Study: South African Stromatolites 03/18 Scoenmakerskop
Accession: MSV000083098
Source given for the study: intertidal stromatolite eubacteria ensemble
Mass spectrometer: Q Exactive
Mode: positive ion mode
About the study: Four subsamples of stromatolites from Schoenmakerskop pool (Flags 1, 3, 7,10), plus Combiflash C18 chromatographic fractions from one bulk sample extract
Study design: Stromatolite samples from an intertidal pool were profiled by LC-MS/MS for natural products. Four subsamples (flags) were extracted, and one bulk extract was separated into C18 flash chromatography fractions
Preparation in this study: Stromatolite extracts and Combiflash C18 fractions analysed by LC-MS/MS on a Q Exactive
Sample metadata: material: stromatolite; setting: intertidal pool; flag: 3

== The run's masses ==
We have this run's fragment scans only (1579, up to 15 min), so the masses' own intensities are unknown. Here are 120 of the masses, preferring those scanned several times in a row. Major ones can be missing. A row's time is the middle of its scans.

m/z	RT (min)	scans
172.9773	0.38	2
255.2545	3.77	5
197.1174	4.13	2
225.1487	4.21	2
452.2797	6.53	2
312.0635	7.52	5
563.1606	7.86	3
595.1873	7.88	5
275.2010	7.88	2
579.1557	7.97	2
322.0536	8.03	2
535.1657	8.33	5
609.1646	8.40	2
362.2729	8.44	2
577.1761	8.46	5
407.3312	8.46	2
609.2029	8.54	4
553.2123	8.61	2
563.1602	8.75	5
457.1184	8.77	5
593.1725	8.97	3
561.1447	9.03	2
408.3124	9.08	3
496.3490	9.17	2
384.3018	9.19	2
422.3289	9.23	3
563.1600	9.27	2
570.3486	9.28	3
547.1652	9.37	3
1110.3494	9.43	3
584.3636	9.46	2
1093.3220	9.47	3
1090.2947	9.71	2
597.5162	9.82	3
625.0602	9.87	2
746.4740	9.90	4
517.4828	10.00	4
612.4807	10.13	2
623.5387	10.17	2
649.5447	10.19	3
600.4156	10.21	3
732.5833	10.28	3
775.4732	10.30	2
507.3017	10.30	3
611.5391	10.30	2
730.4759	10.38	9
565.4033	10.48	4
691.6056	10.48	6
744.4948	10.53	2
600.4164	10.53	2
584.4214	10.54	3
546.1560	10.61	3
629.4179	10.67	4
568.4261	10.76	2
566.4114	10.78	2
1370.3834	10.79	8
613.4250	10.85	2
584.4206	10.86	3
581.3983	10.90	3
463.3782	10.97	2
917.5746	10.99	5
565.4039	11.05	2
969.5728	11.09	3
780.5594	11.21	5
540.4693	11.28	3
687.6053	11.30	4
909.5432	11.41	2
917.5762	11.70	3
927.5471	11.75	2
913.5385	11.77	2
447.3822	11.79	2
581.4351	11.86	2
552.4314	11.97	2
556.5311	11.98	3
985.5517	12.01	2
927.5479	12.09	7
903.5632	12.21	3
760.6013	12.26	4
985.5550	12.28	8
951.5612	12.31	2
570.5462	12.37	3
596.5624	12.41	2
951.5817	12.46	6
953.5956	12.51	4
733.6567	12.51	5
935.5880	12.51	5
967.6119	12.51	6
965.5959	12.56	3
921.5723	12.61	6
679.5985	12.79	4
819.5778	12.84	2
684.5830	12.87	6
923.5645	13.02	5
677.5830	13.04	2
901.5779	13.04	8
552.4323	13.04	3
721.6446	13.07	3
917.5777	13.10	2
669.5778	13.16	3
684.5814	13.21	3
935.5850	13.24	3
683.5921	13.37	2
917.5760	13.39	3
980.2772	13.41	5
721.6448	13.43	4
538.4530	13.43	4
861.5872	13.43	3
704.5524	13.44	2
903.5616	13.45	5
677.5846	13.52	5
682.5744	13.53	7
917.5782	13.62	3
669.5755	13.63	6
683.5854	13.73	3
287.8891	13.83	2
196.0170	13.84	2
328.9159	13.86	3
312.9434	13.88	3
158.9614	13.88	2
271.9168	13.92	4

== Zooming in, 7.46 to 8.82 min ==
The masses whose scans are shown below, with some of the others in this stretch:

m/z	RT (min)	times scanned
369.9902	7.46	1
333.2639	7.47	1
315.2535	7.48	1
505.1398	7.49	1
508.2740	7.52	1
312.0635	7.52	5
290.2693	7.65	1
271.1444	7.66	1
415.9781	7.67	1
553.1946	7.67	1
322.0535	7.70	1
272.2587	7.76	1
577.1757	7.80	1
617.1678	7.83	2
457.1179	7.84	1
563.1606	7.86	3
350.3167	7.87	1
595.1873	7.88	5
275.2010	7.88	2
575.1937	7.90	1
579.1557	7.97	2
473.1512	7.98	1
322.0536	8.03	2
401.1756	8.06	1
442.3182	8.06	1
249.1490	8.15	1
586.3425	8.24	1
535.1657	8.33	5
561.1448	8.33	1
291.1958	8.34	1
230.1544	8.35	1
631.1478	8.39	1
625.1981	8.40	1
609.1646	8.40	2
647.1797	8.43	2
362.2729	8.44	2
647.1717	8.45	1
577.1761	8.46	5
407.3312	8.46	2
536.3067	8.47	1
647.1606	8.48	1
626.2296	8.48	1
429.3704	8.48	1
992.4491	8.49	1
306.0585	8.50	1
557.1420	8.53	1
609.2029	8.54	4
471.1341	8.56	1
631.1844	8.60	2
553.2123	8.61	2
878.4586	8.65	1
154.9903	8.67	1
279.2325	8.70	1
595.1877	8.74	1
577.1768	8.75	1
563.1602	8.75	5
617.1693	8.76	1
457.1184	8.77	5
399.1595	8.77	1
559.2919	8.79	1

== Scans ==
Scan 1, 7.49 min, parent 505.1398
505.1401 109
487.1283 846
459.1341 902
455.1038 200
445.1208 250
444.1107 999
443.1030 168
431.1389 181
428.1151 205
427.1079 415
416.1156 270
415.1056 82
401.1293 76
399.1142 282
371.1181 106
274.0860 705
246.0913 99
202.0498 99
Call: C30H21N2O6+; most likely C30H20N2O6 as [M+H]+. No structure assigned.
Peaks:
- 202.0498 = C11H8NO3+
- 246.0913 = C17H12NO+
- 274.0860 = C18H12NO2+
- 371.1181 = C26H15N2O+ (C4H6O5 lost)
- 399.1142 = C27H15N2O2+ (C3H6O4 lost)
- 401.1293 = C27H17N2O2+ (C3H4O4 lost)
- 427.1079 = C28H15N2O3+ (C2H6O3 lost)
- 428.1151 = C25H18NO6+ (C5H3N lost)
- 431.1389 = C28H19N2O3+ (C2H2O3 lost)
- 443.1030 = C28H15N2O4+ (C2H6O2 lost)
- 444.1107 = C28H16N2O4+•
- 445.1208 = C28H17N2O4+ (C2H4O2 lost)
- 455.1038 = C29H15N2O4+
- 459.1341 = C29H19N2O4+ (CH2O2 lost)
- 487.1283 = C30H19N2O5+ (H2O lost)
- 505.1401 = C30H21N2O6+ (precursor)

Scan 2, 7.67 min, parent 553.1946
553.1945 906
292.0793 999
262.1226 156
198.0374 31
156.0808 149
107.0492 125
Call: Small ions: 156.0808 C11H10N+. Ranked ion formulas (unconfirmed): C30H30N2NaO7+ 0.11.

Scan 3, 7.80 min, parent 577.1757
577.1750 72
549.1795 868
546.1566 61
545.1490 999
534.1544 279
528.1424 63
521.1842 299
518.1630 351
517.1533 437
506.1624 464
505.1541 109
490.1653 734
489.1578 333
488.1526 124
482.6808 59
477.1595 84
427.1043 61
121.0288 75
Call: Ion formula probably C37H25N2O5+.
Peaks:
- 121.0288 = C7H5O2+
- 477.1595 = C33H21N2O2+ (C4H4O3 lost)
- 488.1526 = C34H20N2O2+•
- 505.1541 = C34H21N2O3+ (C3H4O2 lost)
- 506.1624 = C34H22N2O3+•
- 517.1533 = C35H21N2O3+ (C2H4O2 lost)
- 518.1630 = C35H22N2O3+•
- 521.1842 = C35H25N2O3+ (C2O2 lost)
- 545.1490 = C36H21N2O4+ (CH4O lost)
- 549.1795 = C36H25N2O4+ (CO lost)
- 577.1750 = C37H25N2O5+ (precursor)

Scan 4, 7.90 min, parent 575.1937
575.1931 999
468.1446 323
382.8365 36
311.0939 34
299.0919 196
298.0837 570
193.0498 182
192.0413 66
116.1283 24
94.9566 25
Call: Ranked ion formulas (unconfirmed): C23H36NaO15+ 0.13.

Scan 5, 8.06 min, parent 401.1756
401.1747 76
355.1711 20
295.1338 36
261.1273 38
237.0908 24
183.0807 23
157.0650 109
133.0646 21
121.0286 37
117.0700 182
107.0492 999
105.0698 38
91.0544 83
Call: The ion is best explained as C26H25O4+.
Peaks:
- 91.0544 = C7H7+
- 107.0492 = C7H7O+
- 117.0700 = C9H9+
- 157.0650 = C11H9O+
- 401.1747 = C26H25O4+ (precursor)

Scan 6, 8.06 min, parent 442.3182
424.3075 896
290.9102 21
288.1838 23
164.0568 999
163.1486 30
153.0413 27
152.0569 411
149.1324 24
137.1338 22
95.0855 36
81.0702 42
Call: C25H40N5O2+; most likely C25H39N5O2 as [M+H]+. No structure assigned.
Peaks:
- 81.0702 = C6H9+
- 152.0569 = C5H6N5O+
- 164.0568 = C6H6N5O+
- 424.3075 = C25H38N5O+ (H2O lost)

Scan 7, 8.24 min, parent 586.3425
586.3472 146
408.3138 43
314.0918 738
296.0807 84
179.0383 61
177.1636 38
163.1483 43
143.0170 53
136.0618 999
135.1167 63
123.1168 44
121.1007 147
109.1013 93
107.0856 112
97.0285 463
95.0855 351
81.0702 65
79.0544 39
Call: Small ions: 135.1167 C10H15+, 121.1007 C9H13+, 109.1013 C8H13+, 107.0856 C8H11+, 97.0285 C5H5O2+, 95.0855 C7H11+, 81.0702 C6H9+.

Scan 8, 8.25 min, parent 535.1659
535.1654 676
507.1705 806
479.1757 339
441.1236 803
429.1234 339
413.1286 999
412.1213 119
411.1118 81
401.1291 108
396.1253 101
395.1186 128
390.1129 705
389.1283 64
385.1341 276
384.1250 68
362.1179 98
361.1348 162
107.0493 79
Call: C35H23N2O4+; most likely C35H22N2O4 as [M+H]+. No structure assigned.
Candidates for C35H22N2O4 [M+H]+, with the chance of each:
- 0.14 O=C1C(=Cc2ccc(O)cc2)c2[nH]c3ccccc3c2C1=C1C(=O)C(c2ccc(O)cc2)c2[nH]c3ccccc3c21 (in silico)
- 0.86 not listed
Peaks:
- 107.0493 = C7H7O+
- 361.1348 = C25H17N2O+ (C10H6O3 lost)
- 362.1179 = C25H16NO2+ (C10H7NO2 lost)
- 385.1341 = C27H17N2O+ (C8H6O3 lost)
- 389.1283 = C26H17N2O2+ (C9H6O2 lost)
- 390.1129 = C26H16NO3+ (C9H7NO lost)
- 395.1186 = C28H15N2O+ (C7H8O3 lost)
- 396.1253 = C25H18NO4+ (C10H5N lost)
- 401.1291 = C27H17N2O2+ (C8H6O2 lost)
- 411.1118 = C28H15N2O2+ (C7H8O2 lost)
- 412.1213 = C28H16N2O2+•
- 413.1286 = C28H17N2O2+ (C7H6O2 lost)
- 429.1234 = C28H17N2O3+ (C7H6O lost)
- 441.1236 = C29H17N2O3+ (C6H6O lost)
- 479.1757 = C33H23N2O2+ (C2O2 lost)
- 507.1705 = C34H23N2O3+ (CO lost)
- 535.1654 = C35H23N2O4+ (precursor)

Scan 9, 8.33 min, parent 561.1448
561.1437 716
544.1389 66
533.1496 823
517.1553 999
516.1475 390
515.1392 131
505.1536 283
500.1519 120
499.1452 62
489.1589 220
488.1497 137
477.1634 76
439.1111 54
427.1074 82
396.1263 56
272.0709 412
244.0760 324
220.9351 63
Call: Ion formula probably C36H21N2O5+. This ion alone may not settle the call.
Peaks:
- 244.0760 = C17H10NO+
- 272.0709 = C18H10NO2+
- 427.1074 = C28H15N2O3+ (C8H6O2 lost)
- 488.1497 = C34H20N2O2+•
- 489.1589 = C34H21N2O2+ (C2O3 lost)
- 499.1452 = C35H19N2O2+ (CH2O3 lost)
- 500.1519 = C35H20N2O2+•
- 505.1536 = C34H21N2O3+ (C2O2 lost)
- 515.1392 = C35H19N2O3+ (CH2O2 lost)
- 516.1475 = C35H20N2O3+•
- 517.1553 = C35H21N2O3+ (CO2 lost)
- 533.1496 = C35H21N2O4+ (CO lost)
- 561.1437 = C36H21N2O5+ (precursor)

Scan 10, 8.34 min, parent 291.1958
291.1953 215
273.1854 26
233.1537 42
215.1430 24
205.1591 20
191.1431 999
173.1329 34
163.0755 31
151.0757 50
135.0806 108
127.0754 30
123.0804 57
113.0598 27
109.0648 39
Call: Composition C18H27O3+; not identified further.
Peaks:
- 123.0804 = C8H11O+ (C10H16O2 lost)
- 135.0806 = C9H11O+ (C9H16O2 lost)
- 151.0757 = C9H11O2+ (C9H16O lost)
- 191.1431 = C13H19O+ (C5H8O2 lost)
- 233.1537 = C15H21O2+ (C3H6O lost)
- 291.1953 = C18H27O3+ (precursor)

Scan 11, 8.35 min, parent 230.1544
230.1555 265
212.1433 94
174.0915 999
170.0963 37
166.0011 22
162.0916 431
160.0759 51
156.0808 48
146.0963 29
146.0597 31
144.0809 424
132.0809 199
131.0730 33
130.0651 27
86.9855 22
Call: C15H20NO+; most likely C15H19NO as [M+H]+. No structure assigned.
Candidates for C15H19NO [M+H]+, with the chance of each:
- 0.29 CC(C)=CCC12CCOC1Nc1ccccc12
- 0.15 6-prenyltryptophol, CC(C)=CCc1ccc2c(CCO)c[nH]c2c1
- 0.09 5-Prenyltryptophol, CC(C)=CCc1ccc2[nH]cc(CCO)c2c1
- 0.08 C=CC(C)(C)C12CCOC1Nc1ccccc12
- 0.03 C=CC(C)(C)c1[nH]c2ccccc2c1CCO (in silico)
- 0.36 not listed
Peaks:
- 132.0809 = C9H10N+ (C6H10O lost)
- 144.0809 = C10H10N+ (C5H10O lost)
- 156.0808 = C11H10N+ (C4H10O lost)
- 160.0759 = C10H10NO+ (C5H10 lost)
- 162.0916 = C10H12NO+ (C5H8 lost)
- 174.0915 = C11H12NO+ (C4H8 lost)
- 212.1433 = C15H18N+ (H2O lost)
- 230.1555 = C15H20NO+ (precursor)

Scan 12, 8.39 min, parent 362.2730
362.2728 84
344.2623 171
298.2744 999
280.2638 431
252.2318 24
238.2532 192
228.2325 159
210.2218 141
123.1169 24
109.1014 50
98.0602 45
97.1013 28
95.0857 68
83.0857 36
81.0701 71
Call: Composition C19H40NO3S+; not identified further. Class: Carboxylic acids and derivatives.
Peaks:
- 81.0701 = C6H9+
- 95.0857 = C7H11+
- 98.0602 = C5H8NO+
- 109.1014 = C8H13+
- 210.2218 = C14H28N+ (C5H12O3S lost)
- 228.2325 = C14H30NO+ (C5H10O2S lost)
- 238.2532 = C16H32N+ (C3H8O3S lost)
- 280.2638 = C18H34NO+
- 298.2744 = C18H36NO2+ (CH4OS lost)
- 344.2623 = C19H38NO2S+ (H2O lost)
- 362.2728 = C19H40NO3S+ (precursor)

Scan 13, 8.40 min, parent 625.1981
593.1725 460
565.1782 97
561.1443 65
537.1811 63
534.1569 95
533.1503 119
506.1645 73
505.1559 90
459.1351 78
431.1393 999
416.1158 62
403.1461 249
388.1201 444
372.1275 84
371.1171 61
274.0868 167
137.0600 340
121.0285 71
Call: C38H29N2O7+; most likely C38H28N2O7 as [M+H]+. No structure assigned.
Candidates for C38H28N2O7 [M+H]+, with the chance of each:
- 0.11 COC(c1ccc(O)cc1)C1(OC)C(=O)C(=C2C(=O)C(=Cc3ccc(O)cc3O)c3[nH]c4ccccc4c32)c2c1[nH]c1ccccc21 (in silico)
- 0.03 COC(c1ccc(O)cc1)C1(OC)C(=O)C(=C2C(=O)C(=Cc3ccc(O)c(O)c3)c3[nH]c4ccccc4c32)c2c1[nH]c1ccccc21 (in silico)
- 0.86 not listed
Peaks:
- 121.0285 = C7H5O2+
- 137.0600 = C8H9O2+
- 274.0868 = C18H12NO2+
- 371.1171 = C26H15N2O+
- 388.1201 = C23H18NO5+
- 403.1461 = C27H19N2O2+
- 431.1393 = C28H19N2O3+ (C10H10O4 lost)
- 459.1351 = C29H19N2O4+ (C9H10O3 lost)
- 505.1559 = C34H21N2O3+ (C4H8O4 lost)
- 533.1503 = C35H21N2O4+ (C3H8O3 lost)
- 534.1569 = C32H24NO7+ (C6H5N lost)
- 537.1811 = C35H25N2O4+ (C3H4O3 lost)
- 561.1443 = C36H21N2O5+
- 565.1782 = C36H25N2O5+ (C2H4O2 lost)
- 593.1725 = C37H25N2O6+ (CH4O lost)

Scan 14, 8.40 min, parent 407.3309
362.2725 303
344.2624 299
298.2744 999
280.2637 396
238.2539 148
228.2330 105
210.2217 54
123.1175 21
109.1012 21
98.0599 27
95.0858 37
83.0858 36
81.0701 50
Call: Neutral losses: C2H7N to 362.2725. Small ions: 81.0701 C6H9+.

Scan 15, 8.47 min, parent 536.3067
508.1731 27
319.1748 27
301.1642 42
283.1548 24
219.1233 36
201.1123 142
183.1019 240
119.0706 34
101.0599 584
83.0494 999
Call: C25H46NO11+; most likely C25H42O11 as [M+NH4]+. No structure assigned.
Peaks:
- 83.0494 = C5H7O+
- 101.0599 = C5H9O2+
- 183.1019 = C10H15O3+
- 201.1123 = C10H17O4+
- 301.1642 = C15H25O6+

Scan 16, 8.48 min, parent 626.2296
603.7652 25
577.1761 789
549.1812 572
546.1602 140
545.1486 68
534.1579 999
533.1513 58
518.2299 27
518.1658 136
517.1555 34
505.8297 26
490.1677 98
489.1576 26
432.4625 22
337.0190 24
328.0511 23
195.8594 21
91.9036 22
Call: Ion formula probably C38H32N3O6+. This ion alone may not settle the call.
Peaks:
- 518.1658 = C35H22N2O3+•
- 533.1513 = C35H21N2O4+
- 534.1579 = C35H22N2O4+•
- 545.1486 = C36H21N2O4+
- 546.1602 = C36H22N2O4+•
- 549.1812 = C36H25N2O4+ (C2H7NO2 lost)
- 577.1761 = C37H25N2O5+

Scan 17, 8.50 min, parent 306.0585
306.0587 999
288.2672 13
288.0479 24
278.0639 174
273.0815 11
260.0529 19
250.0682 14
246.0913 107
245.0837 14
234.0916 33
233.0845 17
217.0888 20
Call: C18H12NO2S+; most likely C18H11NO2S as [M+H]+. No structure assigned.
Peaks:
- 217.0888 = C16H11N+•
- 234.0916 = C16H12NO+ (C2OS lost)
- 246.0913 = C17H12NO+ (COS lost)
- 250.0682 = C16H12NS+ (C2O2 lost)
- 260.0529 = C17H10NS+ (CH2O2 lost)
- 278.0639 = C17H12NOS+ (CO lost)
- 288.0479 = C18H10NOS+ (H2O lost)
- 306.0587 = C18H12NO2S+ (precursor)

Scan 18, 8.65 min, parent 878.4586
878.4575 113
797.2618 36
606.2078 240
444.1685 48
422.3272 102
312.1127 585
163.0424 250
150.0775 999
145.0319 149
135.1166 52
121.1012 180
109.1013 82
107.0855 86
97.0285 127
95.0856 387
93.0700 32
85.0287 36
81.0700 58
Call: Small ions: 135.1166 C10H15+, 121.1012 C9H13+, 109.1013 C8H13+, 107.0855 C8H11+, 95.0856 C7H11+, 81.0700 C6H9+.

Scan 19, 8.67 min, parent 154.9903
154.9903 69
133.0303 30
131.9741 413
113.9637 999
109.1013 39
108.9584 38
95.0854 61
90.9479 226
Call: Probably not a sample metabolite as such: iron adduct ion, FeC4H7N2O+.

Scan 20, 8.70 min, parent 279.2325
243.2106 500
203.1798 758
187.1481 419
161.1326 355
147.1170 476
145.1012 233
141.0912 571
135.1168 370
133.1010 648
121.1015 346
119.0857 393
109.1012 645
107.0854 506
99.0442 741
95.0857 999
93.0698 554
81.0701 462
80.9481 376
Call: Composition C18H31O2+; not identified further.
Peaks:
- 81.0701 = C6H9+ (C12H22O2 lost)
- 93.0698 = C7H9+ (C11H22O2 lost)
- 95.0857 = C7H11+ (C11H20O2 lost)
- 99.0442 = C5H7O2+ (C13H24 lost)
- 107.0854 = C8H11+ (C10H20O2 lost)
- 109.1012 = C8H13+ (C10H18O2 lost)
- 119.0857 = C9H11+ (C9H20O2 lost)
- 121.1015 = C9H13+ (C9H18O2 lost)
- 133.1010 = C10H13+ (C8H18O2 lost)
- 135.1168 = C10H15+ (C8H16O2 lost)
- 141.0912 = C8H13O2+ (C10H18 lost)
- 145.1012 = C11H13+
- 147.1170 = C11H15+ (C7H16O2 lost)
- 161.1326 = C12H17+ (C6H14O2 lost)
- 203.1798 = C15H23+ (C3H8O2 lost)
- 243.2106 = C18H27+ (2 H2O lost)

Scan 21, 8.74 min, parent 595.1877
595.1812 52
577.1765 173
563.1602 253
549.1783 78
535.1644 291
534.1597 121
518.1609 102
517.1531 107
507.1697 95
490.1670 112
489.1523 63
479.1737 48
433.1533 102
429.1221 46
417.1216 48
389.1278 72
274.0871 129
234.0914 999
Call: C37H27N2O6+; most likely C37H26N2O6 as [M+H]+. No structure assigned.
Peaks:
- 234.0914 = C16H12NO+
- 274.0871 = C18H12NO2+
- 389.1278 = C26H17N2O2+
- 429.1221 = C28H17N2O3+ (C9H10O3 lost)
- 433.1533 = C28H21N2O3+ (C9H6O3 lost)
- 490.1670 = C31H24NO5+ (C6H3NO lost)
- 507.1697 = C34H23N2O3+ (C3H4O3 lost)
- 517.1531 = C35H21N2O3+ (C2H6O3 lost)
- 518.1609 = C32H24NO6+ (C5H3N lost)
- 534.1597 = C35H22N2O4+•
- 535.1644 = C35H23N2O4+ (C2H4O2 lost)
- 549.1783 = C36H25N2O4+ (CH2O2 lost)
- 563.1602 = C36H23N2O5+ (CH4O lost)
- 577.1765 = C37H25N2O5+ (H2O lost)
- 595.1812 = C37H27N2O6+ (precursor)

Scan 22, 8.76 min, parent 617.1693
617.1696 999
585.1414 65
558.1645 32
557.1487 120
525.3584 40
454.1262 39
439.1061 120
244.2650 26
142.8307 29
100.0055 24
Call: Comes out with scan 21, and together they fit one molecule, C37H26N2O6, as [M+H]+ there and [M+Na]+ here. So this ion is probably C37H26N2NaO6+.
Peaks:
- 557.1487 = C35H22N2NaO4+ (C2H4O2 lost)
- 585.1414 = C36H22N2NaO5+ (CH4O lost)
- 617.1696 = C37H26N2NaO6+ (precursor)

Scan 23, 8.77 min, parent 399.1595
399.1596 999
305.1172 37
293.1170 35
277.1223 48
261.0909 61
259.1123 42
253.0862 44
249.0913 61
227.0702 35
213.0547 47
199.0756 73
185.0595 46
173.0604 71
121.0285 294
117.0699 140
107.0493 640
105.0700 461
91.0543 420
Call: C26H23O4+; most likely C26H22O4 as [M+H]+. No structure assigned.
Peaks:
- 91.0543 = C7H7+
- 105.0700 = C8H9+
- 107.0493 = C7H7O+
- 117.0699 = C9H9+
- 121.0285 = C7H5O2+
- 173.0604 = C11H9O2+
- 185.0595 = C12H9O2+
- 199.0756 = C13H11O2+
- 213.0547 = C13H9O3+ (C13H14O lost)
- 227.0702 = C14H11O3+ (C12H12O lost)
- 249.0913 = C17H13O2+ (C9H10O2 lost)
- 253.0862 = C16H13O3+ (C10H10O lost)
- 259.1123 = C19H15O+ (C7H8O3 lost)
- 261.0909 = C18H13O2+ (C8H10O2 lost)
- 277.1223 = C19H17O2+ (C7H6O2 lost)
- 293.1170 = C19H17O3+ (C7H6O lost)
- 305.1172 = C20H17O3+ (C6H6O lost)
- 399.1596 = C26H23O4+ (precursor)

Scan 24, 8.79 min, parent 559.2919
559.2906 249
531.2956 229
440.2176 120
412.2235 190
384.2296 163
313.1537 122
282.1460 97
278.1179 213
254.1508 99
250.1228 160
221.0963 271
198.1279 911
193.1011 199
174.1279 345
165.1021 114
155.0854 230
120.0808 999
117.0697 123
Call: Neutral losses: CO to 531.2956. Small ions: 174.1279 C12H16N+, 155.0854 C12H11+, 120.0808 C8H10N+, 117.0697 C9H9+. Often a marker: 120.0808 (phenylalanine immonium); isomers are possible.

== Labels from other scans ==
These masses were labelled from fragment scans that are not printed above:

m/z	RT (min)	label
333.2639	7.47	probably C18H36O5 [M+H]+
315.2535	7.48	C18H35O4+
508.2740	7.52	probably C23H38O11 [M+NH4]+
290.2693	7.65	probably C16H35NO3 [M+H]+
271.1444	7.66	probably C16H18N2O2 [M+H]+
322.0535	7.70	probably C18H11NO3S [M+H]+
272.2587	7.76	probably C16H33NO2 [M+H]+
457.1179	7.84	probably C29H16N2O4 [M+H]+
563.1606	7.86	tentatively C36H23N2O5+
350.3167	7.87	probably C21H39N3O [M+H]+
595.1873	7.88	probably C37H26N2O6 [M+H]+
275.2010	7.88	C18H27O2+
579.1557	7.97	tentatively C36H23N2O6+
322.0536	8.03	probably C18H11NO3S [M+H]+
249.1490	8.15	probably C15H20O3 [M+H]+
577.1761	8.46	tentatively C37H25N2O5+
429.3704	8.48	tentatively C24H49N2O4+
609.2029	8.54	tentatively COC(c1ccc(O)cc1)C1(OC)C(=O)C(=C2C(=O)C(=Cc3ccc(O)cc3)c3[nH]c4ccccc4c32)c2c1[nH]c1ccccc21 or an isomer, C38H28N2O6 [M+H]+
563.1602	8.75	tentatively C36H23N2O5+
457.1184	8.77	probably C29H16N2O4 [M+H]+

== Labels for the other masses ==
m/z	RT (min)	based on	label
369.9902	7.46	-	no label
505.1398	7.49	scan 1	probably C30H20N2O6 [M+H]+
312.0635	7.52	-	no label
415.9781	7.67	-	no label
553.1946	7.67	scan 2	no label
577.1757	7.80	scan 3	tentatively C37H25N2O5+
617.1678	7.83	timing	probably [M+Na]+ of the molecule that gives 595.1873 (C37H26N2O6)
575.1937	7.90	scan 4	no label
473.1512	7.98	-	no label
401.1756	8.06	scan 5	C26H25O4+
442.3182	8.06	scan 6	probably C25H39N5O2 [M+H]+
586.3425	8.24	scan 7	no label
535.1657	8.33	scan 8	probably C35H22N2O4 [M+H]+
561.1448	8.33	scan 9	tentatively C36H21N2O5+
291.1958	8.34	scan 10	C18H27O3+
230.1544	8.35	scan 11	probably C15H19NO [M+H]+
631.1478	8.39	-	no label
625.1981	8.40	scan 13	probably C38H28N2O7 [M+H]+
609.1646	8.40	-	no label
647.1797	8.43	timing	probably [M+Na]+ of the molecule that gives 625.1981 (C38H28N2O7)
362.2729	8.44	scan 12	C19H40NO3S+
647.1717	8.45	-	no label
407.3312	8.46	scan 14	no label
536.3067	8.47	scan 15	probably C25H42O11 [M+NH4]+
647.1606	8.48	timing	probably [M+K]+ of the molecule that gives 609.2029 (C38H28N2O6)
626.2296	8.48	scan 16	tentatively C38H32N3O6+
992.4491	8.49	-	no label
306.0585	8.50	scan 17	probably C18H11NO2S [M+H]+
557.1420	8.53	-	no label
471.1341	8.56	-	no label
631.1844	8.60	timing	probably [M+Na]+ of the molecule that gives 609.2029 (C38H28N2O6)
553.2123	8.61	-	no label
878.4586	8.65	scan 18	no label
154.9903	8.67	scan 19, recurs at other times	probably an iron adduct ion (perhaps background, or a peak's tail)
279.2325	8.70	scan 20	C18H31O2+
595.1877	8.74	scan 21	probably C37H26N2O6 [M+H]+
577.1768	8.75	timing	probably [M+H-H2O]+ of the molecule that gives 595.1877 (C37H26N2O6)
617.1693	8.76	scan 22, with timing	probably [M+Na]+ of the molecule that gives 595.1877 (C37H26N2O6)
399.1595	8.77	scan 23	probably C26H22O4 [M+H]+
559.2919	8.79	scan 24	no label

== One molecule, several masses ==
- At 7.88 min, 2 masses probably come from one molecule, C37H26N2O6: 595.1873 [M+H]+ and 617.1678 [M+Na]+.
- At 8.40 min, 2 masses probably come from one molecule, C38H28N2O7: 625.1981 [M+H]+ and 647.1797 [M+Na]+.
- At 8.54 min, 3 masses probably come from one molecule, tentatively COC(c1ccc(O)cc1)C1(OC)C(=O)C(=C2C(=O)C(=Cc3ccc(O)cc3)c3[nH]c4ccccc4c32)c2c1[nH]c1ccccc21 or an isomer (C38H28N2O6): 609.2029 [M+H]+, 631.1844 [M+Na]+ and 647.1606 [M+K]+.
- At 8.74 min, 3 masses probably come from one molecule, C37H26N2O6: 595.1877 [M+H]+, 617.1693 [M+Na]+ and 577.1768 [M+H-H2O]+.